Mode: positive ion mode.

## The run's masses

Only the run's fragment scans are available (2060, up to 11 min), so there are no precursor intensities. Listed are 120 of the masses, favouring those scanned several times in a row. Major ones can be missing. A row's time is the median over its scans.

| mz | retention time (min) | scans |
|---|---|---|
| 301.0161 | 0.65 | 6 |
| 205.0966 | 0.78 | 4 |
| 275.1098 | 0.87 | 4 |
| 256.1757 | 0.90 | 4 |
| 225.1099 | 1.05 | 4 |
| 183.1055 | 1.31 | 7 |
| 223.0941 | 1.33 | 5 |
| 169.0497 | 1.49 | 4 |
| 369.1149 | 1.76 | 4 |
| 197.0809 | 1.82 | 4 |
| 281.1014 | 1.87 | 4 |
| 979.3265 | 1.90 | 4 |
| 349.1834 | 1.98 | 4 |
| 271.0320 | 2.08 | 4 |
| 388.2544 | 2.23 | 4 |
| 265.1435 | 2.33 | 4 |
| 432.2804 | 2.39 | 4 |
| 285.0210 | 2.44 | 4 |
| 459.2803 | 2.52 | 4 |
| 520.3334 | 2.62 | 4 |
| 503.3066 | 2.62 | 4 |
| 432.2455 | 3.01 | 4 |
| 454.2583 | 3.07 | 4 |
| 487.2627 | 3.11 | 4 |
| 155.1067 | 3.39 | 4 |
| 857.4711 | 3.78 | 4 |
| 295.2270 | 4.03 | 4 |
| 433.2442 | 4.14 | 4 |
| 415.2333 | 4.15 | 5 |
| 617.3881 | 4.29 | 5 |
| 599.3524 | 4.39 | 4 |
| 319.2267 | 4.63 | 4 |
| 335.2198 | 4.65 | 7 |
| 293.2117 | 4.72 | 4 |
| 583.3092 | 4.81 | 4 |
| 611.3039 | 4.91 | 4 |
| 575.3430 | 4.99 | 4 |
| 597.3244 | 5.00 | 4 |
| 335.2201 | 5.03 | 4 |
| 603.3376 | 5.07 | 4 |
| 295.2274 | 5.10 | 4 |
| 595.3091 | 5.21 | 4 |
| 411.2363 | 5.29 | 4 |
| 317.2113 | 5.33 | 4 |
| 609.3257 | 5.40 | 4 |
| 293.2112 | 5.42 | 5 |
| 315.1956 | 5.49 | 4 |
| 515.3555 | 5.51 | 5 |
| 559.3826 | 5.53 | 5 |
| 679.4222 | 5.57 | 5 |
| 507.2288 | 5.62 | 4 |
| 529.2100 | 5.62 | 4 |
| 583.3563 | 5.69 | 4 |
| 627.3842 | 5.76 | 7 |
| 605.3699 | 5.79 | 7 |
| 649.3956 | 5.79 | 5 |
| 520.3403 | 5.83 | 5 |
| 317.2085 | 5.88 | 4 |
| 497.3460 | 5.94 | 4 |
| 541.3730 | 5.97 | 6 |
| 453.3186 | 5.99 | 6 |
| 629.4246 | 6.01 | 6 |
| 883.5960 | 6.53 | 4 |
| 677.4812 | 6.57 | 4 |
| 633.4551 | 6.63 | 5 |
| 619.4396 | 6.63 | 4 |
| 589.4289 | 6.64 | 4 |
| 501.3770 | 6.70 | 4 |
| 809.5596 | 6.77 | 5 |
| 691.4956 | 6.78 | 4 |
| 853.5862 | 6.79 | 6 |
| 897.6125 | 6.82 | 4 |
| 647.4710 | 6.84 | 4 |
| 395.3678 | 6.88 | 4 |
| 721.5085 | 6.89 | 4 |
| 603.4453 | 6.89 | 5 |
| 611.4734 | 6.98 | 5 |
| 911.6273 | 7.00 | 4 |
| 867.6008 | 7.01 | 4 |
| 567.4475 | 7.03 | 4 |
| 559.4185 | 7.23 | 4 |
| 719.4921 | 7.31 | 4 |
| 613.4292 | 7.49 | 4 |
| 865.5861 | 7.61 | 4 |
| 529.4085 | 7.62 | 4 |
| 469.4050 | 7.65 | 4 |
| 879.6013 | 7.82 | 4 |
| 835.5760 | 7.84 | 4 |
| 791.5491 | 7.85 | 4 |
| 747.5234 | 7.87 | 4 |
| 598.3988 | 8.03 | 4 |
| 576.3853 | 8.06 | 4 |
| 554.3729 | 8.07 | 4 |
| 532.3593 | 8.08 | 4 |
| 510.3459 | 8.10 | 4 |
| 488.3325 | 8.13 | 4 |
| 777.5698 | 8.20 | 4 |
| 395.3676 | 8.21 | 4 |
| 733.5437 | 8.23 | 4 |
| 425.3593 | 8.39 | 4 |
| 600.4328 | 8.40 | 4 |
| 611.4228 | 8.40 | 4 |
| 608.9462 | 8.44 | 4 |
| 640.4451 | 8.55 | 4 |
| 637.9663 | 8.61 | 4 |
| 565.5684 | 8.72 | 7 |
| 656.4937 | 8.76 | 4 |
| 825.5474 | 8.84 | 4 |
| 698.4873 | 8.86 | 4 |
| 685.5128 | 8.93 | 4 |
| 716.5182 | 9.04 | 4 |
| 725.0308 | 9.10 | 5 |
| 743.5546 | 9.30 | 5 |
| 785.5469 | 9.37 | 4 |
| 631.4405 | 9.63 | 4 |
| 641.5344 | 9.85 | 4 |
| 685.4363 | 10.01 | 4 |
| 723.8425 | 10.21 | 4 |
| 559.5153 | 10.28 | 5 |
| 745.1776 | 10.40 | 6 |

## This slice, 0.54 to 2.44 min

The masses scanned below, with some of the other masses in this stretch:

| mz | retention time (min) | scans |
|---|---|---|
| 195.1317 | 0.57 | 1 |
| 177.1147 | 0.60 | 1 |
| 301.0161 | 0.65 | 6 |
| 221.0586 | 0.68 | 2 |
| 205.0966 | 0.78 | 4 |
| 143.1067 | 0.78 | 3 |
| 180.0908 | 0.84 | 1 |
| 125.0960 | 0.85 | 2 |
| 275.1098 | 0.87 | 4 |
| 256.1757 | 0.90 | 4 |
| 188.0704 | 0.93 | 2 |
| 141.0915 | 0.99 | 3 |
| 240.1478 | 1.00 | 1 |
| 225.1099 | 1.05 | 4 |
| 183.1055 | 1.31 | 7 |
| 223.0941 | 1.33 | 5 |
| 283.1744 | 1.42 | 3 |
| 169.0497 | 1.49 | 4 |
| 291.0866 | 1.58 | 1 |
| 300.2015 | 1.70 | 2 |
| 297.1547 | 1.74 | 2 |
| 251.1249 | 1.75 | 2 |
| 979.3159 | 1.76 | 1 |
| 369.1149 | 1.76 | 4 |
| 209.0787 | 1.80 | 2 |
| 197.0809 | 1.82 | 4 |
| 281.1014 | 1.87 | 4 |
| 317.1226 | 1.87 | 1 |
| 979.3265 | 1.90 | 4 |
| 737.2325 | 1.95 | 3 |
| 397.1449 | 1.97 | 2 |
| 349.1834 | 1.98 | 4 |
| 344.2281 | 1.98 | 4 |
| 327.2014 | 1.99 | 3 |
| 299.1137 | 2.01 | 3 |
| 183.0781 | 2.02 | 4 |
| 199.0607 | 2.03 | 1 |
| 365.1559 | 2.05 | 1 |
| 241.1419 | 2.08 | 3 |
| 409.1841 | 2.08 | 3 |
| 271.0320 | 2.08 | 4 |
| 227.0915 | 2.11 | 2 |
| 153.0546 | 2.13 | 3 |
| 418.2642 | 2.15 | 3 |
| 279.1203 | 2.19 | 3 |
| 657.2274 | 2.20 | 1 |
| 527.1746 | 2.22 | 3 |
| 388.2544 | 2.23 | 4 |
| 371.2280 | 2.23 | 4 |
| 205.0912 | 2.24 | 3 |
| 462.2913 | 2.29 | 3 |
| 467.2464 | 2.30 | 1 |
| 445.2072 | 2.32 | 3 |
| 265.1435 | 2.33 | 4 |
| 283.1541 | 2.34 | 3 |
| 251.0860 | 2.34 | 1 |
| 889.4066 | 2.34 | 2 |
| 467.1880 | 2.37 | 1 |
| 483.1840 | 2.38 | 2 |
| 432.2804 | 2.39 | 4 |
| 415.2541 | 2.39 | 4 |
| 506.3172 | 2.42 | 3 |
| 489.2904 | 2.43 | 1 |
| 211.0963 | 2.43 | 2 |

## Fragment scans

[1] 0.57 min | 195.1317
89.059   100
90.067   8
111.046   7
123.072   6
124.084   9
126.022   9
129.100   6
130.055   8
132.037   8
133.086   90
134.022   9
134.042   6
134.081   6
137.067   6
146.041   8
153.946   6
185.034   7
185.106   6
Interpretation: By mass alone: 134.081 C5H12NO3+, 89.059 C4H9O2+. Commonly read as 89.059 (polyethylene glycol unit), though other structures fit. No confident formula. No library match.

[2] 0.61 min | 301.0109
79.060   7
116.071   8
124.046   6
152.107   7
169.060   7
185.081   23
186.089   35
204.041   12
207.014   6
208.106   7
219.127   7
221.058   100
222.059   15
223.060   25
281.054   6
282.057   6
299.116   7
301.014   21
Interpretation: No confident formula. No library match.

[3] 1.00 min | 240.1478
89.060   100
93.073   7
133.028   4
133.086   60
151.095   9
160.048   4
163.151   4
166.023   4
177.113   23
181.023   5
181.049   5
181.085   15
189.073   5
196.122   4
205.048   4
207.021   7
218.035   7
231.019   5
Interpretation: By mass alone: 89.060 C4H9O2+. Commonly read as 89.060 (polyethylene glycol unit), though other structures fit. No confident formula. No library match.

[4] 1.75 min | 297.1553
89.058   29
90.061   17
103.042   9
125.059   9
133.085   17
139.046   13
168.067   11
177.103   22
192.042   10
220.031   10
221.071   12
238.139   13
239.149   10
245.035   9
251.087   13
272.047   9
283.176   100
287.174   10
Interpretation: Best ion formula, uncertain: C12H25O8+. A better scan would help confirm this. Much of the strong signal is not assigned to this ion.

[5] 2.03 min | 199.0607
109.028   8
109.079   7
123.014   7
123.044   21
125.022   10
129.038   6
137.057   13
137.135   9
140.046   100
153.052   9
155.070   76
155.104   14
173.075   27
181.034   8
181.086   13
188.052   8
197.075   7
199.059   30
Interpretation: Tentatively Syringic acid, COc1cc(C(=O)O)cc(OC)c1O (C9H10O5, [M+H]+).
Candidates for C9H10O5 [M+H]+, with the chance of each:
  Syringic acid, COc1cc(C(=O)O)cc(OC)c1O, p=0.58
  3-Hydroxy-4,5-dimethoxybenzoic acid, COc1cc(C(=O)O)cc(O)c1OC, p=0.10
  none of these, p=0.32
Peak assignments:
  109.028 = C6H5O2+ (C3H6O3 lost)
  123.044 = C7H7O2+ (C2H4O3 lost)
  125.022 = C6H5O3+ (C3H6O2 lost)
  140.046 = C7H8O3+•
  155.070 = C8H11O3+ (CO2 lost)
  199.059 = C9H11O5+ precursor

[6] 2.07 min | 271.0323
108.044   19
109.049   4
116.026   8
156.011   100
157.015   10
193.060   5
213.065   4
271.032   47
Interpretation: Tentatively sulfamethizole, Cc1nnc(NS(=O)(=O)c2ccc(N)cc2)s1 (C9H10N4O2S2, [M+H]+). A better scan would help confirm this.
Candidates for C9H10N4O2S2 [M+H]+, with the chance of each:
  sulfamethizole, Cc1nnc(NS(=O)(=O)c2ccc(N)cc2)s1, p=0.54
  none of these, p=0.46
Peak assignments:
  108.044 = C6H6NO+
  156.011 = C6H6NO2S+
  271.032 = C9H11N4O2S2+ precursor

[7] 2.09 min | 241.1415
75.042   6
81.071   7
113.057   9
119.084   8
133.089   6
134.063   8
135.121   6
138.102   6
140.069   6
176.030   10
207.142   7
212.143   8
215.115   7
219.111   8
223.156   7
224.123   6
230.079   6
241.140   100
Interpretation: Best ion formula, uncertain: C11H22NaO4+. A better scan would help confirm this.

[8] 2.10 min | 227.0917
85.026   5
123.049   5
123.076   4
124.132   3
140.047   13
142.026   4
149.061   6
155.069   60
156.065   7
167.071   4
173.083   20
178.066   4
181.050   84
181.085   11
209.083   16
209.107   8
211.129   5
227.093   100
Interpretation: Precursor loses CH2O2 to 181.085, C2H6O to 181.050. By mass alone: 156.065 C7H10NO3+. No confident formula. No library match.

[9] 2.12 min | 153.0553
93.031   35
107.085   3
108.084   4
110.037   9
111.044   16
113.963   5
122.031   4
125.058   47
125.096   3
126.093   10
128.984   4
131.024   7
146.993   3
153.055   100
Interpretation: The ion is C8H9O3+. A better scan would help confirm this.

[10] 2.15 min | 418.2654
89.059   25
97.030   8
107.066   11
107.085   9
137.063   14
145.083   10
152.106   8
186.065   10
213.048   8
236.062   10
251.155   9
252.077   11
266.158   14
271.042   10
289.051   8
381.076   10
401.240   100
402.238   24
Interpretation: Best ion formula, uncertain: C17H40NO10+. A better scan would help confirm this.

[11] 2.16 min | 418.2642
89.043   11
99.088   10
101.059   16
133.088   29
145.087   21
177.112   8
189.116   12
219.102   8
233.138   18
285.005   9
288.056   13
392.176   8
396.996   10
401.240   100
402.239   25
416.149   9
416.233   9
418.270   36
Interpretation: Best ion formula, uncertain: C17H40NO10+. A better scan would help confirm this.

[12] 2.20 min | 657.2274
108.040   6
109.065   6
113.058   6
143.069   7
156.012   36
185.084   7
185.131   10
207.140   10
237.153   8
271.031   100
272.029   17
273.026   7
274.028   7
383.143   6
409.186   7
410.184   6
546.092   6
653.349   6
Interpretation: By mass alone: 109.065 C7H9O+. No confident formula. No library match.

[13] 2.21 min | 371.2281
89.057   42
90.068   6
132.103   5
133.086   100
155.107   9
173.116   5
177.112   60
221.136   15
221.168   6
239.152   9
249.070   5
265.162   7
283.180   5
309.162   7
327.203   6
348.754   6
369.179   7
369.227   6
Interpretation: By mass alone: 155.107 C9H15O2+, 133.086 C6H13O3+. Commonly read as 133.086 (polyethylene glycol unit), though other structures fit. No confident formula. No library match.

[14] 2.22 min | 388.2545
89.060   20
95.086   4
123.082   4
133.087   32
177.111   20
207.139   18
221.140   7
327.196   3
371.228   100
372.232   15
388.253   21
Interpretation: Tentatively Octaethylene glycol, OCCOCCOCCOCCOCCOCCOCCOCCO (C16H34O9, [M+NH4]+). A better scan would help confirm this.
Candidates for C16H34O9 [M+NH4]+, with the chance of each:
  Octaethylene glycol, OCCOCCOCCOCCOCCOCCOCCOCCO, p=0.56
  none of these, p=0.44
Peak assignments:
  89.060 = C4H9O2+
  207.139 = C13H19O2+
  371.228 = C16H35O9+ (NH3 lost)
  388.253 = C16H38NO9+ precursor

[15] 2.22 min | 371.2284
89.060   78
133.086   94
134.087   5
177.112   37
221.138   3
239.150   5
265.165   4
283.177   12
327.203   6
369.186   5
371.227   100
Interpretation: Comes out with scan 14, and together they fit one molecule, C16H34O9, as [M+NH4]+ there and [M+H]+ here. Likely Octaethylene glycol, OCCOCCOCCOCCOCCOCCOCCOCCO (C16H34O9, [M+H]+).
Candidates for C16H34O9 [M+H]+, with the chance of each:
  Octaethylene glycol, OCCOCCOCCOCCOCCOCCOCCOCCO, p=0.88
  none of these, p=0.12
Peak assignments:
  89.060 = C4H9O2+ from *CCOCCO
  133.086 = C6H13O3+ from *CCOCCOCCO
  177.112 = C8H17O4+ from *CCOCCOCCOCCO
  265.165 = C12H25O6+ from *CCOCCOCCOCCOCCOCCO
  371.227 = C16H35O9+ precursor

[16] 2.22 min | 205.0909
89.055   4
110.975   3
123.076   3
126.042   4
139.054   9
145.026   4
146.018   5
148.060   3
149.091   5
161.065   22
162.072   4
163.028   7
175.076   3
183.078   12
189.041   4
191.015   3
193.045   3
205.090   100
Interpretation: Precursor loses C3H9N to 146.018. By mass alone: 149.091 C5H13N2O3+. No confident formula. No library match.

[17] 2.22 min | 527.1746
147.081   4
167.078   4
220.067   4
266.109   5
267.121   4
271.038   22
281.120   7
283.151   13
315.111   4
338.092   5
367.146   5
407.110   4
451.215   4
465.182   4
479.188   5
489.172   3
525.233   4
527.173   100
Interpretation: Best ion formula, uncertain: C22H32NaO13+. A better scan would help confirm this.

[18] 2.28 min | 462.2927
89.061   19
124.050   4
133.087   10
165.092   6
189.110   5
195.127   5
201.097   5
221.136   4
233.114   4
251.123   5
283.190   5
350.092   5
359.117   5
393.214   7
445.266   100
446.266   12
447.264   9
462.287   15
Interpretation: Best ion formula, uncertain: C19H44NO11+. A better scan would help confirm this.

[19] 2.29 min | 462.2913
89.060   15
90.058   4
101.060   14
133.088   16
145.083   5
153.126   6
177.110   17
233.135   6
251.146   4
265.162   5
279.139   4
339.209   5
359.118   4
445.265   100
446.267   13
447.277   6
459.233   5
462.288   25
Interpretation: Best ion formula, uncertain: C19H44NO11+. Another ion of the same compound would help confirm this.
Peak assignments:
  89.060 = C4H9O2+
  101.060 = C5H9O2+
  445.265 = C19H41O11+ (NH3 lost)
  462.288 = C19H44NO11+ precursor

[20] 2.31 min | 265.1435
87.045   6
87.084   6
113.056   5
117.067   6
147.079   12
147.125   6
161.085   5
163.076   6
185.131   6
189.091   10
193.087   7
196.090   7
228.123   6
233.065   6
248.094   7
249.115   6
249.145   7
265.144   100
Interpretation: Best ion formula, uncertain: C15H21O4+.

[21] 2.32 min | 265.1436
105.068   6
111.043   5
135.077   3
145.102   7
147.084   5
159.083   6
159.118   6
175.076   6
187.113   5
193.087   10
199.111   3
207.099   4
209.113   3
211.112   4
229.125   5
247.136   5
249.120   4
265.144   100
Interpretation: C15H21O4+; most likely C15H20O4 as [M+H]+. No structure assigned.

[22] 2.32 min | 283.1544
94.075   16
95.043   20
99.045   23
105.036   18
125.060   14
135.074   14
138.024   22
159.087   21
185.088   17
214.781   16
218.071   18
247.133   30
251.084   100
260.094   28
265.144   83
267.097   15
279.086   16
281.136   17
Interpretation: Precursor loses H2O to 265.144, 2 H2O to 247.133. By mass alone: 125.060 C7H9O2+. No confident formula. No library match.

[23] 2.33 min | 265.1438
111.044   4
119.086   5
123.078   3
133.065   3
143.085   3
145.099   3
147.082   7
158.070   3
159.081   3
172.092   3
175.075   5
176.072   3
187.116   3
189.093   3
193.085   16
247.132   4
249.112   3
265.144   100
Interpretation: The ion is C15H21O4+. A better scan would help confirm this.
Candidates for C15H20O4 [M+H]+, with the chance of each:
  Michelenolide, C=C1C(=O)OC2C1CCC1(C)OC1CCC1(C)OC21, p=0.13
  none of these, p=0.87
Peak assignments:
  111.044 = C6H7O2+
  119.086 = C9H11+
  133.065 = C9H9O+
  143.085 = C11H11+
  159.081 = C11H11O+
  175.075 = C11H11O2+ (C4H10O2 lost)
  193.085 = C11H13O3+ (C4H8O lost)
  247.132 = C15H19O3+ (H2O lost)
  249.112 = C14H17O4+ (CH4 lost)
  265.144 = C15H21O4+ precursor

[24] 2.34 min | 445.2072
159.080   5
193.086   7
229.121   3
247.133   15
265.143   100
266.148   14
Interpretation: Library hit: C(O)C1OC(OC2CC3(C)COC(C)(C2)C3(O)C=CC(C)=CC(=O)O)C(O)C(O)C1O; C21H32O10; [M+H]+. Regioisomers cannot be ruled out by MS2.
Peak assignments:
  193.086 = C11H13O3+
  229.121 = C15H17O2+
  247.133 = C15H19O3+
  265.143 = C15H21O4+

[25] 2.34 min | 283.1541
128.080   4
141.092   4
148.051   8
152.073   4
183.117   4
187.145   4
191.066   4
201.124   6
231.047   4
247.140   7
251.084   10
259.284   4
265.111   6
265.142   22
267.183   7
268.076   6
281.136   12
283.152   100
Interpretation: Best ion formula, uncertain: C15H23O5+.

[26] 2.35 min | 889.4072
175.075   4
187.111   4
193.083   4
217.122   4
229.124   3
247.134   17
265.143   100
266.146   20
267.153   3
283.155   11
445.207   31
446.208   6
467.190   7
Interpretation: Elutes with scan 24, and the two masses fit one molecule, C21H32O10, as [M+H]+ there and [2M+H]+ here. The ion is then C42H65O20+.
Peak assignments:
  265.143 = C15H21O4+
  445.207 = C21H33O10+
  467.190 = C23H31O10+

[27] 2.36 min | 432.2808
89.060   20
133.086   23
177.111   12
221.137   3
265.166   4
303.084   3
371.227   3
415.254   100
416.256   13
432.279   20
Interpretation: Likely Nonaethylene glycol, OCCOCCOCCOCCOCCOCCOCCOCCOCCO (C18H38O10, [M+NH4]+).
Candidates for C18H38O10 [M+NH4]+, with the chance of each:
  Nonaethylene glycol, OCCOCCOCCOCCOCCOCCOCCOCCOCCO, p=0.86
  none of these, p=0.14
Peak assignments:
  89.060 = C4H9O2+ from *CCOCCO
  133.086 = C6H13O3+ from *CCOCCOCCO
  177.111 = C8H17O4+ from *CCOCCOCCOCCO
  415.254 = C18H39O10+ (NH3 lost)
  432.279 = C18H42NO10+ precursor

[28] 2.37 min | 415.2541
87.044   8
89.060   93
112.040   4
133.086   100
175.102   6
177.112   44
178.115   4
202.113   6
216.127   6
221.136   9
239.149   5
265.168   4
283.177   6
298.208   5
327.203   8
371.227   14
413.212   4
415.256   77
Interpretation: Appears at about the same time as scan 27, and the two masses fit one molecule, C18H38O10, as [M+NH4]+ there and [M+H]+ here. From this scan alone: By mass alone: 133.086 C6H13O3+, 89.060 C4H9O2+, 87.044 C4H7O2+. Commonly read as 133.086 (polyethylene glycol unit), 89.060 (polyethylene glycol unit), though other structures fit. No confident formula. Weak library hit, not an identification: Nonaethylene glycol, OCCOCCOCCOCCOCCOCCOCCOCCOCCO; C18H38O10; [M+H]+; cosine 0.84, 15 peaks.

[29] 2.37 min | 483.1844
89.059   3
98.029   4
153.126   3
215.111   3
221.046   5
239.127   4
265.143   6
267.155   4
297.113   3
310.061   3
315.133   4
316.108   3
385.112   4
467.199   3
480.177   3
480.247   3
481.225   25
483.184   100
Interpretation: Best ion formula, uncertain: C21H32NaO11+. Another ion of the same compound would help confirm this.

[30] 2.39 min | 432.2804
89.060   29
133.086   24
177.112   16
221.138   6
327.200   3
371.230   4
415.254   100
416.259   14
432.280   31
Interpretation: Likely Nonaethylene glycol, OCCOCCOCCOCCOCCOCCOCCOCCOCCO (C18H38O10, [M+NH4]+).
Candidates for C18H38O10 [M+NH4]+, with the chance of each:
  Nonaethylene glycol, OCCOCCOCCOCCOCCOCCOCCOCCOCCO, p=0.87
  none of these, p=0.13
Peak assignments:
  89.060 = C4H9O2+ from *CCOCCO
  133.086 = C6H13O3+ from *CCOCCOCCO
  177.112 = C8H17O4+ from *CCOCCOCCOCCO
  221.138 = C10H21O5+ from *CCOCCOCCOCCOCCO
  415.254 = C18H39O10+ (NH3 lost)
  432.280 = C18H42NO10+ precursor

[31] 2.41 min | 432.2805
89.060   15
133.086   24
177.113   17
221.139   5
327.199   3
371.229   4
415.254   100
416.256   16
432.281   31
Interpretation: Likely Nonaethylene glycol, OCCOCCOCCOCCOCCOCCOCCOCCOCCO (C18H38O10, [M+NH4]+).
Candidates for C18H38O10 [M+NH4]+, with the chance of each:
  Nonaethylene glycol, OCCOCCOCCOCCOCCOCCOCCOCCOCCO, p=0.87
  none of these, p=0.13
Peak assignments:
  89.060 = C4H9O2+ from *CCOCCO
  133.086 = C6H13O3+ from *CCOCCOCCO
  177.113 = C8H17O4+ from *CCOCCOCCOCCO
  221.139 = C10H21O5+ from *CCOCCOCCOCCOCCO
  415.254 = C18H39O10+ (NH3 lost)
  432.281 = C18H42NO10+ precursor

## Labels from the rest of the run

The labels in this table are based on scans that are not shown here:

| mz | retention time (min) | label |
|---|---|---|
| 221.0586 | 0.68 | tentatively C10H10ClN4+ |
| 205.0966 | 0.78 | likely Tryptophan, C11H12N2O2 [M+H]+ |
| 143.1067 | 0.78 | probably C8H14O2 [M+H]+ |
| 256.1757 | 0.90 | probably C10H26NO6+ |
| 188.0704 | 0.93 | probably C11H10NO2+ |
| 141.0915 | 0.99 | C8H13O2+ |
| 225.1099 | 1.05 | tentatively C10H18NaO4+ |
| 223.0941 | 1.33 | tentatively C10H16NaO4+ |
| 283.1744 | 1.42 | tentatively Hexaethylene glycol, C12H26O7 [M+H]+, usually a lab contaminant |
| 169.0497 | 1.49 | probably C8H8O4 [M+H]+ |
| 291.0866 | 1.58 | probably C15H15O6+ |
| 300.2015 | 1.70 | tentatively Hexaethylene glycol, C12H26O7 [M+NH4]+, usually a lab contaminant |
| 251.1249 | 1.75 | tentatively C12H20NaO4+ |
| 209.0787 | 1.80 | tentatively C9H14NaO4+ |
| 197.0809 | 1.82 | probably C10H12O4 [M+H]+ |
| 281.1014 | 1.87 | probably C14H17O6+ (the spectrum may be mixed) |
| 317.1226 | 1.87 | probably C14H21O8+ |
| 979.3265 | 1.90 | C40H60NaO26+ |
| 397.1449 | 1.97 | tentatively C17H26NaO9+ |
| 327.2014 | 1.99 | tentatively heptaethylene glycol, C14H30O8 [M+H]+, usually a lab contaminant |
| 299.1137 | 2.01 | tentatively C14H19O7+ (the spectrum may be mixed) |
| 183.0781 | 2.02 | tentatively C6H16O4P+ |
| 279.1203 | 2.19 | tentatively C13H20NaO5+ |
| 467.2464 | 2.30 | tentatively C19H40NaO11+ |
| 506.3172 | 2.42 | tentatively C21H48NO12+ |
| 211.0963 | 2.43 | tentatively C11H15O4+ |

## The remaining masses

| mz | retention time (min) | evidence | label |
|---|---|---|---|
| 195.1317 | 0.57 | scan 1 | not assigned |
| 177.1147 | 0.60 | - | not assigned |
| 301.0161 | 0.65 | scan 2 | not assigned |
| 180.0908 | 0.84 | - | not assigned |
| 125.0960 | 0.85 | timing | probably [M+H-H2O]+ of the molecule that gives 143.1067 (C8H14O2) |
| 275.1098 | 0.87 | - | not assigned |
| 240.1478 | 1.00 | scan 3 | not assigned |
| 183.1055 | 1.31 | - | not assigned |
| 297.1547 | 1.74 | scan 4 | tentatively C12H25O8+ (the spectrum may be mixed) |
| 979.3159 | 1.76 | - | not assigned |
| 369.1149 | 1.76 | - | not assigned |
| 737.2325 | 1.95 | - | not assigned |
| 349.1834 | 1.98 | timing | probably [M+Na]+ of the molecule that gives 327.2014 (tentatively heptaethylene glycol), usually a lab contaminant |
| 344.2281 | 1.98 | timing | probably [M+NH4]+ of the molecule that gives 327.2014 (tentatively heptaethylene glycol), usually a lab contaminant |
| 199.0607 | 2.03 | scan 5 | tentatively Syringic acid, C9H10O5 [M+H]+ |
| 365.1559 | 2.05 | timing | probably [M+K]+ of the molecule that gives 327.2014 (tentatively heptaethylene glycol), usually a lab contaminant |
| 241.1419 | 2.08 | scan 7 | tentatively C11H22NaO4+ |
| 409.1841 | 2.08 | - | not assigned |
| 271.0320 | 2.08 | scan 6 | tentatively sulfamethizole, C9H10N4O2S2 [M+H]+, often an added standard |
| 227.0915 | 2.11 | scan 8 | not assigned |
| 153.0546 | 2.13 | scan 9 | probably C8H9O3+ |
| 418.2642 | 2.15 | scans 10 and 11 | tentatively C17H40NO10+ |
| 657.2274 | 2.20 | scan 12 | not assigned |
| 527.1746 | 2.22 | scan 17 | tentatively C22H32NaO13+ |
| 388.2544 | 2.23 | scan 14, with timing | probably [M+NH4]+ of the molecule that gives 371.2280 (likely Octaethylene glycol), usually a lab contaminant |
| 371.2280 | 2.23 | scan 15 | likely Octaethylene glycol, C16H34O9 [M+H]+, usually a lab contaminant |
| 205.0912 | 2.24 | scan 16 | not assigned |
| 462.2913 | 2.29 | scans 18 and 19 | tentatively C19H44NO11+ |
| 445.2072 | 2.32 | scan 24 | putatively CC(C=CC1(O)C2(C)COC1(C)CC(OC1OC(CO)C(O)C(O)C1O)C2)=CC(=O)O or an isomer, C21H32O10 [M+H]+ |
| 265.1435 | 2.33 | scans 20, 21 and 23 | probably C15H20O4 [M+H]+ |
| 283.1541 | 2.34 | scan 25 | tentatively C15H23O5+ |
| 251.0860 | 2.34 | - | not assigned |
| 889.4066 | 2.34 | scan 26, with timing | probably [2M+H]+ of the molecule that gives 445.2072 (C21H32O10) |
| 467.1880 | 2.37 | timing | probably [M+Na]+ of the molecule that gives 445.2072 (C21H32O10) |
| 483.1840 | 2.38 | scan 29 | tentatively C21H32NaO11+ |
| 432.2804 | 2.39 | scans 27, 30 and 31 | likely Nonaethylene glycol, C18H38O10 [M+NH4]+, usually a lab contaminant |
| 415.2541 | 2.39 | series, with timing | probably [M+H]+ of the molecule that gives 432.2804 (likely Nonaethylene glycol), usually a lab contaminant |
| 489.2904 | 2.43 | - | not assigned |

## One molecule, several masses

- At 0.78 min, 2 masses probably come from one molecule, C8H14O2: 143.1067 [M+H]+ and 125.0960 [M+H-H2O]+.
- At 1.99 min, 4 masses probably come from one molecule, tentatively heptaethylene glycol (C14H30O8), usually a lab contaminant: 327.2014 [M+H]+, 349.1834 [M+Na]+, 344.2281 [M+NH4]+ and 365.1559 [M+K]+.
- At 2.23 min, 2 masses probably come from one molecule, likely Octaethylene glycol (C16H34O9), usually a lab contaminant: 371.2280 [M+H]+ and 388.2544 [M+NH4]+.
- At 2.32 min, 3 masses probably come from one molecule, putatively CC(C=CC1(O)C2(C)COC1(C)CC(OC1OC(CO)C(O)C(O)C1O)C2)=CC(=O)O or an isomer (C21H32O10): 445.2072 [M+H]+, 467.1880 [M+Na]+ and 889.4066 [2M+H]+.
- At 2.39 min, 2 masses probably come from one molecule, likely Nonaethylene glycol (C18H38O10), usually a lab contaminant: 432.2804 [M+NH4]+ and 415.2541 [M+H]+.